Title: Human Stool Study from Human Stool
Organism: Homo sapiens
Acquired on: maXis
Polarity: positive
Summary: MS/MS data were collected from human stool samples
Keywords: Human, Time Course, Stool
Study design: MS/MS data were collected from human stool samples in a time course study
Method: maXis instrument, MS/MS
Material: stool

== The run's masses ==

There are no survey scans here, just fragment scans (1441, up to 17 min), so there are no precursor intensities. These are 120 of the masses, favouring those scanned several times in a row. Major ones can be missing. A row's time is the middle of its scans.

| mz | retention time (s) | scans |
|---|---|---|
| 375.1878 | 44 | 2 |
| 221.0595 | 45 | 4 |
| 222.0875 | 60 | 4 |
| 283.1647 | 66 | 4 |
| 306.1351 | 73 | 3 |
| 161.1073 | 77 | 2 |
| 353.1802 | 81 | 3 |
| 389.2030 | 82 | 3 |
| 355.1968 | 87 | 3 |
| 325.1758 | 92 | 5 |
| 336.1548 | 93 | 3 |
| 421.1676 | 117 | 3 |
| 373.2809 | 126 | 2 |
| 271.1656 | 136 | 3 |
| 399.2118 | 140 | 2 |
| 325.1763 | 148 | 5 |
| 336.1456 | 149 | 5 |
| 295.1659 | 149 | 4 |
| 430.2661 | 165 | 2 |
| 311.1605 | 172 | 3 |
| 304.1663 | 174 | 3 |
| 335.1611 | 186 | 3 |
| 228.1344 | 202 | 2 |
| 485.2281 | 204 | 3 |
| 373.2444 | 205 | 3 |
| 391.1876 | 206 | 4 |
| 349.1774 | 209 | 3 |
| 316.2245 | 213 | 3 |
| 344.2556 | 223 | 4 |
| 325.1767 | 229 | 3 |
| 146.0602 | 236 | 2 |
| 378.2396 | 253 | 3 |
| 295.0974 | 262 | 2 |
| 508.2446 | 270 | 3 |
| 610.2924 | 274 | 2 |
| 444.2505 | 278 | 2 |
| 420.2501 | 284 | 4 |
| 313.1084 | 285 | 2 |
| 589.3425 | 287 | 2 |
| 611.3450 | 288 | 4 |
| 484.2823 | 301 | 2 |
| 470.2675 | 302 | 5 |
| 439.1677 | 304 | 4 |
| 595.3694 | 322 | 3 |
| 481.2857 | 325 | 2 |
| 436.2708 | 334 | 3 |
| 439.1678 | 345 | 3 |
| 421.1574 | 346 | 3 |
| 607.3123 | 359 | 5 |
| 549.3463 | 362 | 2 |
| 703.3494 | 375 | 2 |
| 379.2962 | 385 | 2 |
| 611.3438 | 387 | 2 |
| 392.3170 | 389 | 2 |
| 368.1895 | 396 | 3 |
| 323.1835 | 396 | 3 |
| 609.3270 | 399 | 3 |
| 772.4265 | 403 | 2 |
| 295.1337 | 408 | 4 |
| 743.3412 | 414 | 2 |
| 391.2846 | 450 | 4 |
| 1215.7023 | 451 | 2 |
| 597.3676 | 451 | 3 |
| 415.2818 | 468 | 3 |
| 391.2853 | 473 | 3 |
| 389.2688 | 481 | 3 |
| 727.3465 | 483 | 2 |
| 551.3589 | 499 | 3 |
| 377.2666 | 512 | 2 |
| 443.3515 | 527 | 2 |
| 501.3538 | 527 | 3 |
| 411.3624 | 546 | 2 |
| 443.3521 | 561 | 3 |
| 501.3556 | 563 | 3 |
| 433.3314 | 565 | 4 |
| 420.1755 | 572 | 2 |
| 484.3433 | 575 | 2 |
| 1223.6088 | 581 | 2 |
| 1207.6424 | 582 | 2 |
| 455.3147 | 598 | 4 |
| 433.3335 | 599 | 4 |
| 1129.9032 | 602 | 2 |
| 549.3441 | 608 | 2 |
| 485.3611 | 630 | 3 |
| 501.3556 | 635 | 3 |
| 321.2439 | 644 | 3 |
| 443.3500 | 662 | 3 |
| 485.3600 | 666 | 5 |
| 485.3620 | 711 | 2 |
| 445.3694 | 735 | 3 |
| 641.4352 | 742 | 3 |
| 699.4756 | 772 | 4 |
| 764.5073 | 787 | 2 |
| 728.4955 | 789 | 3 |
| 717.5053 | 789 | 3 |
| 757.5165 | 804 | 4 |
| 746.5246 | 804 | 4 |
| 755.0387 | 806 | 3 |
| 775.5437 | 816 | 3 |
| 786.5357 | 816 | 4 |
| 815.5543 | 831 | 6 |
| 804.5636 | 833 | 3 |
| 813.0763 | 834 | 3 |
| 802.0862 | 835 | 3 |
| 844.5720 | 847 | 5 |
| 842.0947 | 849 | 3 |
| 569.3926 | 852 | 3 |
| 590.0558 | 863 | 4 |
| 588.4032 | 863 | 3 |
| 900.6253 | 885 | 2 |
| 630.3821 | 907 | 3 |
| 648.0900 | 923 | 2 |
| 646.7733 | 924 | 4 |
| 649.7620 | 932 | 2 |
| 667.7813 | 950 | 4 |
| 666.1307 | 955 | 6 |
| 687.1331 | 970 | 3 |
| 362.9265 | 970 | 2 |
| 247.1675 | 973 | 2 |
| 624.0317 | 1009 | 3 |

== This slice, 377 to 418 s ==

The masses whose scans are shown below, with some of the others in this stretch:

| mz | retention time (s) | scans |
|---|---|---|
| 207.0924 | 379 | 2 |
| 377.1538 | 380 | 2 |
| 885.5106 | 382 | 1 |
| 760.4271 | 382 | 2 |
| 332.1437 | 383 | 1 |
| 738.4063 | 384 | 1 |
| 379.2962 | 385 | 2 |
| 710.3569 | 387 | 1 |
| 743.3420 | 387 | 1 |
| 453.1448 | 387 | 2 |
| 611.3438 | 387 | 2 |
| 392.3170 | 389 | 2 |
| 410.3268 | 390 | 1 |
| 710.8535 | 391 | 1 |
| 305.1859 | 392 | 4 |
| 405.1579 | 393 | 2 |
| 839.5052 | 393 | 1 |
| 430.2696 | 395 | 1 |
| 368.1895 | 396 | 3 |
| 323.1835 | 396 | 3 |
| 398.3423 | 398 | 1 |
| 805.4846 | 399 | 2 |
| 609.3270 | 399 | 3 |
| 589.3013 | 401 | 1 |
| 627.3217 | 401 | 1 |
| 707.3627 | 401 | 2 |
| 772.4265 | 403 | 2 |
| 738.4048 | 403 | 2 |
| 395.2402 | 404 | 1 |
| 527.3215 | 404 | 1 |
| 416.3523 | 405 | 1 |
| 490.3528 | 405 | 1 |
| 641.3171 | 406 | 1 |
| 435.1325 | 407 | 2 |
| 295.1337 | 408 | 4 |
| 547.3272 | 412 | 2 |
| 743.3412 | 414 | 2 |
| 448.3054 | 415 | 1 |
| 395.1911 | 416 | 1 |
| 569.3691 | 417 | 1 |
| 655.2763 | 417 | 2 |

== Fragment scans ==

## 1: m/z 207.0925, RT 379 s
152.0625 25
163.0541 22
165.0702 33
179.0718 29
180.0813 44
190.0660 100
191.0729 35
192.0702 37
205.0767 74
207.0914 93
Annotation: Likely formula C14H10N2 ([M+H]+, ion C14H11N2+).
Chance of each structure for C14H10N2 [M+H]+: Phenanthrene-9,10-diimine, N=C1C(=N)c2ccccc2-c2ccccc21, p=0.04 | C1=c2cccc3c2=C(NN1)c1ccccc1-3, p=0.04 | phenanthrene-1,2-diimine, N=C1C=Cc2c(ccc3ccccc23)C1=N, p=0.03 | none of these, p=0.89
Peak formulas, by exact mass: 152.0625 C12H8+• | 163.0541 C13H7+ | 165.0702 C13H9+ | 179.0718 C13H9N+• | 180.0813 C13H10N+ | 190.0660 C14H8N+ | 191.0729 C14H9N+• | 207.0914 precursor

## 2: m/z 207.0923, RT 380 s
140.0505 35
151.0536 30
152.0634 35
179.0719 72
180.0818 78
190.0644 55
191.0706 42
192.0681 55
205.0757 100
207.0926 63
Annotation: Likely formula C14H10N2 ([M+H]+, ion C14H11N2+).

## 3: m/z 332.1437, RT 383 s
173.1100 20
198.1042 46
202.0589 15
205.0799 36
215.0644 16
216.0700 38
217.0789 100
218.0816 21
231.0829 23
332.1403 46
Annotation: Tentative formulas, best first: C17H22N3O2S+ 0.58. Top candidate: [M+H]+ of C17H21N3O2S. If C17H22N3O2S+: peaks explained: 231.0829 C14H15OS+, 217.0789 C12H13N2S+, 215.0644 C12H11N2S+, 205.0799 C11H13N2S+, 173.1100 C8H17N2S+.

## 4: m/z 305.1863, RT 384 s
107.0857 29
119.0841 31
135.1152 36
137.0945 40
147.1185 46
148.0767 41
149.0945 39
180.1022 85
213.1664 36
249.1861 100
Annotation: Small ions: 107.0857 C8H11+.

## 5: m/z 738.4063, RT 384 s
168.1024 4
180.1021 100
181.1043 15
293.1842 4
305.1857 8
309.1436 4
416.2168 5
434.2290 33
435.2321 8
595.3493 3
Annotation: Best formula C41H49F2N9O2 as [M+H]+; not identified further.
Peak formulas, by exact mass: 180.1021 C10H14NO2+ | 305.1857 C10H22FN8O2+ | 309.1436 C21H19F2+

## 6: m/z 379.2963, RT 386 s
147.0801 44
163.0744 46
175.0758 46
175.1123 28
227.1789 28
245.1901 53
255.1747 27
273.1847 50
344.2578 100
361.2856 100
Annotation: Likely formula C22H38N2O3 ([M+H]+, ion C22H39N2O3+).
Peak formulas, by exact mass: 147.0801 C10H11O+ | 163.0744 C10H11O2+ | 175.0758 C11H11O2+ | 175.1123 C12H15O+ | 245.1901 C17H25O+ | 344.2578 C22H34NO2+ | 361.2856 C22H37N2O2+

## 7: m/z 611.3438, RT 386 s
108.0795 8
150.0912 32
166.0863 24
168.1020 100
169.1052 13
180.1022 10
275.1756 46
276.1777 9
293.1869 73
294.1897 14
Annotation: Tentative composition C33H47N4O7+.
Peak formulas, by exact mass: 150.0912 C9H12NO+ | 166.0863 C9H12NO2+ | 168.1020 C9H14NO2+ | 180.1022 C10H14NO2+ | 275.1756 C16H23N2O2+ | 293.1869 C16H25N2O3+

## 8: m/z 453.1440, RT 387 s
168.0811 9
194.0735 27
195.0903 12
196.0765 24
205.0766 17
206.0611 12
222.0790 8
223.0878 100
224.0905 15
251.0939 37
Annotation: Likely formula C22H21ClN6O3 ([M+H]+, ion C22H22ClN6O3+). Likely class: Benzene and substituted derivatives.
Chance of each structure for C22H21ClN6O3 [M+H]+: CCCCc1nc(Cl)c(C(=O)O)n1Cc1ccc(-c2ccccc2-c2nn[nH]n2)c(O)c1 (in silico), p=0.09 | CCCCc1nc(Cl)c(C(=O)O)n1Cc1ccc(-c2ccc(O)cc2-c2nn[nH]n2)cc1, p=0.08 | CCCCc1nc(Cl)c(C(=O)O)n1Cc1ccc(-c2cc(O)ccc2-c2nn[nH]n2)cc1 (in silico), p=0.04 | none of these, p=0.79
Peak formulas, by exact mass: 168.0811 C12H10N+ | 194.0735 C11H13ClN+ | 196.0765 C13H10NO+ | 206.0611 C14H8NO+

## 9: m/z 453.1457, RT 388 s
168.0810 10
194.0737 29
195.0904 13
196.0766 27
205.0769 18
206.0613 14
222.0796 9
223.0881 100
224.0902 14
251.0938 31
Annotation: Likely formula C22H21ClN6O3 ([M+H]+, ion C22H22ClN6O3+). Likely class: Benzene and substituted derivatives.
Chance of each structure for C22H21ClN6O3 [M+H]+: CCCCc1nc(Cl)c(C(=O)O)n1Cc1ccc(-c2ccccc2-c2nn[nH]n2)c(O)c1 (in silico), p=0.09 | CCCCc1nc(Cl)c(C(=O)O)n1Cc1ccc(-c2ccc(O)cc2-c2nn[nH]n2)cc1, p=0.08 | CCCCc1nc(Cl)c(C(=O)O)n1Cc1ccc(-c2cc(O)ccc2-c2nn[nH]n2)cc1 (in silico), p=0.04 | none of these, p=0.79
Peak formulas, by exact mass: 168.0810 C12H10N+ | 194.0737 C11H13ClN+ | 196.0766 C13H10NO+ | 206.0613 C14H8NO+ | 222.0796 C11H13ClN3+

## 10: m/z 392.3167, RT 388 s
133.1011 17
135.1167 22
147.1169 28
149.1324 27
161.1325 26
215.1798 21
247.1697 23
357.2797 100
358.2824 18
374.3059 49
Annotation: The ion is C24H42NO3+. This scan alone may not settle the call.
Peak formulas, by exact mass: 133.1011 C10H13+ | 135.1167 C10H15+ | 147.1169 C11H15+ | 149.1324 C11H17+ | 161.1325 C12H17+ | 215.1798 C16H23+ | 247.1697 C16H23O2+ | 357.2797 C24H37O2+ | 374.3059 C24H40NO2+

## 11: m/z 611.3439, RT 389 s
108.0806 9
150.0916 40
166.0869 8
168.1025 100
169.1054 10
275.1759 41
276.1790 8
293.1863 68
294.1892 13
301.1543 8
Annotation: Tentative composition C33H47N4O7+.
Peak formulas, by exact mass: 108.0806 C7H10N+ | 150.0916 C9H12NO+ | 166.0869 C9H12NO2+ | 168.1025 C9H14NO2+ | 275.1759 C16H23N2O2+ | 293.1863 C16H25N2O3+ | 301.1543 C17H21N2O3+

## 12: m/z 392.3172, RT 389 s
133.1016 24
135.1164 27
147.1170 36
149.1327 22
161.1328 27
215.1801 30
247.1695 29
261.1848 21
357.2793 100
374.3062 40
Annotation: The ion is C24H42NO3+.
Peak formulas, by exact mass: 133.1016 C10H13+ | 135.1164 C10H15+ | 147.1170 C11H15+ | 149.1327 C11H17+ | 161.1328 C12H17+ | 215.1801 C16H23+ | 247.1695 C16H23O2+ | 261.1848 C17H25O2+ | 357.2793 C24H37O2+ | 374.3062 C24H40NO2+

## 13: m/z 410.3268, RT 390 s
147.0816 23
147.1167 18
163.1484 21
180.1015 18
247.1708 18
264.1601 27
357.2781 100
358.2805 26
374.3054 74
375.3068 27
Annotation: The ion is C24H44NO4+. This scan alone may not settle the call.
Peak formulas, by exact mass: 147.0816 C10H11O+ | 147.1167 C11H15+ | 163.1484 C12H19+ | 180.1015 C10H14NO2+ | 357.2781 C24H37O2+ | 374.3054 C24H40NO2+

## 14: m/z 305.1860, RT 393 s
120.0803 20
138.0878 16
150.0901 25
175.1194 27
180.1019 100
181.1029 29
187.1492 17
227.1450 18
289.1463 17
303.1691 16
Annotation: Small ions: 120.0803 C8H10N+. Possible markers: 120.0803 (phenylalanine immonium). Tentative formulas, best first: C17H25N2O3+ 0.22.

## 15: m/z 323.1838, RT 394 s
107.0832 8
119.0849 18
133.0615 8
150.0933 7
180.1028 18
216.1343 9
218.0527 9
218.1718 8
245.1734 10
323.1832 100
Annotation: Tentative composition C16H28NaO5+. This ion alone may not settle the call.

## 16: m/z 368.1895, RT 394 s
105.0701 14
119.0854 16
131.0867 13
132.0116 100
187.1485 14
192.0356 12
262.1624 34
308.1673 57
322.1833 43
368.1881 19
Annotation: Likely formula C19H29NO4S ([M+H]+, ion C19H30NO4S+).
Peak formulas, by exact mass: 105.0701 C8H9+ | 119.0854 C9H11+ | 131.0867 C10H11+ | 132.0116 C4H6NO2S+ | 187.1485 C14H19+ | 262.1624 C16H24NS+ | 308.1673 C17H26NO2S+ | 322.1833 C18H28NO2S+ | 368.1881 precursor

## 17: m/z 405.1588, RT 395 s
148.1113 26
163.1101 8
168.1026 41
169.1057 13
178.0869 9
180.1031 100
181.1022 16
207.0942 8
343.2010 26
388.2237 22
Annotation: Tentative formulas, best first: C19H25N4O4S+ 0.10.

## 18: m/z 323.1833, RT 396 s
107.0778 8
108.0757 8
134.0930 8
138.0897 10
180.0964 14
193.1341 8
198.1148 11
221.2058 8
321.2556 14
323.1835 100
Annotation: The ion is C16H28NaO5+. This ion alone may not settle the call.

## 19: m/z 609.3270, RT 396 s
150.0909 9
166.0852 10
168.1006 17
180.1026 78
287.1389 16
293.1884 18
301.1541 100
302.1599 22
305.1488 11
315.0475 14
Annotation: Likely formula C33H44N4O7 ([M+H]+, ion C33H45N4O7+).
Peak formulas, by exact mass: 150.0909 C9H12NO+ | 168.1006 C7H12N4O+• | 180.1026 C10H14NO2+ | 287.1389 C16H19N2O3+ | 301.1541 C17H21N2O3+ | 305.1488 C16H21N2O4+ | 315.0475 C14H9N3O6+•

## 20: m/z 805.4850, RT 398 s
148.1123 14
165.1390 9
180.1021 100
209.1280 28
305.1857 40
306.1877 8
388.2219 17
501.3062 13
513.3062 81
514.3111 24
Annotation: Small ions: 165.1390 C10H17N2+, 148.1123 C10H14N+.

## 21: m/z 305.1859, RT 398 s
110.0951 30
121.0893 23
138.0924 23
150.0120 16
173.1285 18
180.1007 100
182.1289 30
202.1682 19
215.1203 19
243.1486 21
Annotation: Small ions: 138.0924 C8H12NO+.

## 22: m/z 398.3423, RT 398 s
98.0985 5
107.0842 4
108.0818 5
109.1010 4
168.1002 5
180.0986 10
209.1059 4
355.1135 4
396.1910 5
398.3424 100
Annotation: The ion is C27H44NO+. This scan alone may not settle the call.

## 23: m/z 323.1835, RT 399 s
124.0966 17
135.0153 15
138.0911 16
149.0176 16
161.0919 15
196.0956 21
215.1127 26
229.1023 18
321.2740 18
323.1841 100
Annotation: The ion is C16H28NaO5+. This ion alone may not settle the call. Some main peaks are unassigned, so the spectrum may be mixed.

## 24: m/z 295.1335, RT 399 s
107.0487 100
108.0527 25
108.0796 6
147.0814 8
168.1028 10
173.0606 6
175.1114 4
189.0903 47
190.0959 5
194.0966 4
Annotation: Tentative composition C19H19O3+. This scan alone may not settle the call.
Chance of each structure for C19H18O3 [M+H]+: 1,7-bis(4-hydroxyphenyl)hepta-4E-6E-dien-3-one, O=C(C=CC=Cc1ccc(O)cc1)CCc1ccc(O)cc1, p=0.16 | none of these, p=0.84
Peak formulas, by exact mass: 107.0487 C7H7O+ | 147.0814 C10H11O+ | 173.0606 C11H9O2+ | 189.0903 C12H13O2+

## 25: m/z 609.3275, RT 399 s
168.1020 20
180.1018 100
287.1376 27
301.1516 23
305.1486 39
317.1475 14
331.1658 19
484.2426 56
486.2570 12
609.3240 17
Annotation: Likely formula C33H44N4O7 ([M+H]+, ion C33H45N4O7+). This scan alone may not settle the call.
Chance of each structure for C33H44N4O7 [M+H]+: CCC1=C(C)C(Cc2[nH]c(Cc3[nH]c(CC4NC(=O)C(C)=C4CCO)c(C)c3CCC(=O)O)c(CCC(=O)O)c2C)NC1=O, p=0.11 | none of these, p=0.89
Peak formulas, by exact mass: 168.1020 C9H14NO2+ | 180.1018 C10H14NO2+ | 287.1376 C16H19N2O3+ | 301.1516 C12H21N4O5+ | 305.1486 C16H21N2O4+ | 331.1658 C18H23N2O4+ | 484.2426 C26H34N3O6+ | 486.2570 C26H36N3O6+ | 609.3240 precursor

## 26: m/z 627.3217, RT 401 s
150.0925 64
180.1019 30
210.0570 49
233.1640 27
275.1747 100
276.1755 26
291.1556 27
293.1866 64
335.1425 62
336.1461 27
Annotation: Likely formula C33H46N4O6S ([M+H]+, ion C33H47N4O6S+). This scan alone may not settle the call.
Peak formulas, by exact mass: 150.0925 C9H12NO+ | 180.1019 C10H14NO2+ | 233.1640 C14H21N2O+ | 275.1747 C16H23N2O2+ | 291.1556 C12H23N2O6+ | 293.1866 C16H25N2O3+

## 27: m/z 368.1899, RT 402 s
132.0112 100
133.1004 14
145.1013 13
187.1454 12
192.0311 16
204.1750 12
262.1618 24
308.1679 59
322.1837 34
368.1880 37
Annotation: Likely formula C19H29NO4S ([M+H]+, ion C19H30NO4S+).
Peak formulas, by exact mass: 132.0112 C4H6NO2S+ | 133.1004 C10H13+ | 145.1013 C11H13+ | 204.1750 C14H22N+ | 262.1618 C16H24NS+ | 308.1679 C17H26NO2S+ | 322.1837 C18H28NO2S+ | 368.1880 precursor

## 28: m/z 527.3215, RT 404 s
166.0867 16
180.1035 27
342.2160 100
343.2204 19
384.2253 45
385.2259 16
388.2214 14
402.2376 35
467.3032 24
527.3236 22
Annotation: Tentative composition C29H43N4O5+. This scan alone may not settle the call.
Peak formulas, by exact mass: 166.0867 C9H12NO2+ | 342.2160 C20H28N3O2+ | 388.2214 C21H30N3O4+ | 402.2376 C22H32N3O4+ | 467.3032 C27H39N4O3+ | 527.3236 precursor

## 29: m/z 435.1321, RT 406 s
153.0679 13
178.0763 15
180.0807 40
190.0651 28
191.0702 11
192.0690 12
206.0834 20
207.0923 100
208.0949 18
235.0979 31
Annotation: Likely formula C22H19ClN6O2 ([M+H]+, ion C22H20ClN6O2+).
Peak formulas, by exact mass: 180.0807 C13H10N+ | 190.0651 C14H8N+ | 206.0834 C14H10N2+• | 235.0979 C14H11N4+

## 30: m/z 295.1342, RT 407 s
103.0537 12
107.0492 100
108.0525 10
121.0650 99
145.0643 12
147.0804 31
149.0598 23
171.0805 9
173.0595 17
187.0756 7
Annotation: The ion is C19H19O3+.
Peak formulas, by exact mass: 103.0537 C8H7+ | 107.0492 C7H7O+ | 121.0650 C8H9O+ | 145.0643 C10H9O+ | 147.0804 C10H11O+ | 149.0598 C9H9O2+ | 171.0805 C12H11O+ | 173.0595 C11H9O2+ | 187.0756 C12H11O2+

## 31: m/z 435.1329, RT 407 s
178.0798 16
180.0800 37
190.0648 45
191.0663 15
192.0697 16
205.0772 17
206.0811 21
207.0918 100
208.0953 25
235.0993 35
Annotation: Tentative composition C22H20ClN6O2+.
Peak formulas, by exact mass: 180.0800 C13H10N+ | 190.0648 C14H8N+ | 192.0697 C12H13Cl+• | 207.0918 C14H11N2+

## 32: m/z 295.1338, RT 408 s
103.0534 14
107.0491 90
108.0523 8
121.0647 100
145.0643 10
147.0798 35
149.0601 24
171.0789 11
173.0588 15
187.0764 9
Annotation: Likely formula C19H18O3 ([M+H]+, ion C19H19O3+).
Peak formulas, by exact mass: 103.0534 C8H7+ | 107.0491 C7H7O+ | 121.0647 C8H9O+ | 145.0643 C10H9O+ | 147.0798 C10H11O+ | 149.0601 C9H9O2+ | 173.0588 C11H9O2+ | 187.0764 C12H11O2+

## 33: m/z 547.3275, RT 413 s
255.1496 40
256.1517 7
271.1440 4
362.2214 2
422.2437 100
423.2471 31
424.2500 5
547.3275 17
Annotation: Likely formula C32H42N4O4 ([M+H]+, ion C32H43N4O4+).
Peak formulas, by exact mass: 255.1496 C16H19N2O+ | 422.2437 C25H32N3O3+ | 547.3275 precursor

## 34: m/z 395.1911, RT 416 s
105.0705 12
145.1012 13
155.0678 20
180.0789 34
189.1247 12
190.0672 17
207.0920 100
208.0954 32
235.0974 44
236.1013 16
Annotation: Small ions: 145.1012 C11H13+, 105.0705 C8H9+.

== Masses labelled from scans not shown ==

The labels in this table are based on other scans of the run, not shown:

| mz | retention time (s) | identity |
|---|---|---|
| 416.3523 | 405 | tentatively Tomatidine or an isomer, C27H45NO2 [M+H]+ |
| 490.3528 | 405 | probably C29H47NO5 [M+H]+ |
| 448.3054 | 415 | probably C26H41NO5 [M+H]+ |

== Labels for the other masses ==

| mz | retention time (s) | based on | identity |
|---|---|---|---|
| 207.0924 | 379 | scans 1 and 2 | probably C14H10N2 [M+H]+ |
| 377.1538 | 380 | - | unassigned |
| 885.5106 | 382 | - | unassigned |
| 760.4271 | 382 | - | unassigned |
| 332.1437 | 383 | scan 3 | unassigned |
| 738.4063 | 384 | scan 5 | probably C41H49F2N9O2 [M+H]+ |
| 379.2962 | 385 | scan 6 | probably C22H38N2O3 [M+H]+ |
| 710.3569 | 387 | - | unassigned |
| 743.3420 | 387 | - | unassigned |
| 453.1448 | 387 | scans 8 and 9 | probably C22H21ClN6O3 [M+H]+ |
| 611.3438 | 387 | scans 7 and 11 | tentatively C33H47N4O7+ |
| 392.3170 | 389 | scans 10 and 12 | probably C24H42NO3+ |
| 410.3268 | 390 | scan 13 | probably C24H44NO4+ |
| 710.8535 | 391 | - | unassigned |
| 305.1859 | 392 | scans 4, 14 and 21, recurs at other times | unassigned (perhaps background, or a peak's tail) |
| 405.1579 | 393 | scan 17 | unassigned |
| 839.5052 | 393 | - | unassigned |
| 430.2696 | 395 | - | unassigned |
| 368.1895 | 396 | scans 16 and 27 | probably C19H29NO4S [M+H]+ |
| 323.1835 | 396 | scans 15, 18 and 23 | tentatively C16H28NaO5+ |
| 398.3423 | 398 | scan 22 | probably C27H44NO+ |
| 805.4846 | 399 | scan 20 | unassigned |
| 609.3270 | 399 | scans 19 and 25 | probably C33H44N4O7 [M+H]+ |
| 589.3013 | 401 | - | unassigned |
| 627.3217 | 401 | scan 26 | probably C33H46N4O6S [M+H]+ |
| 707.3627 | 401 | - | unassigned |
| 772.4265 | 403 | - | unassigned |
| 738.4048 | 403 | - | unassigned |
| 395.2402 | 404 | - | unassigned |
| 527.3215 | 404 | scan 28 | tentatively C29H43N4O5+ |
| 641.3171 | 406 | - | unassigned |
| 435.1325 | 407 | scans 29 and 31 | probably C22H19ClN6O2 [M+H]+ |
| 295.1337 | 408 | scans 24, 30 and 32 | probably C19H18O3 [M+H]+ |
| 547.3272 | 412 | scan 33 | probably C32H42N4O4 [M+H]+ |
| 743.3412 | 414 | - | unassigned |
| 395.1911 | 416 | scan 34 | unassigned |
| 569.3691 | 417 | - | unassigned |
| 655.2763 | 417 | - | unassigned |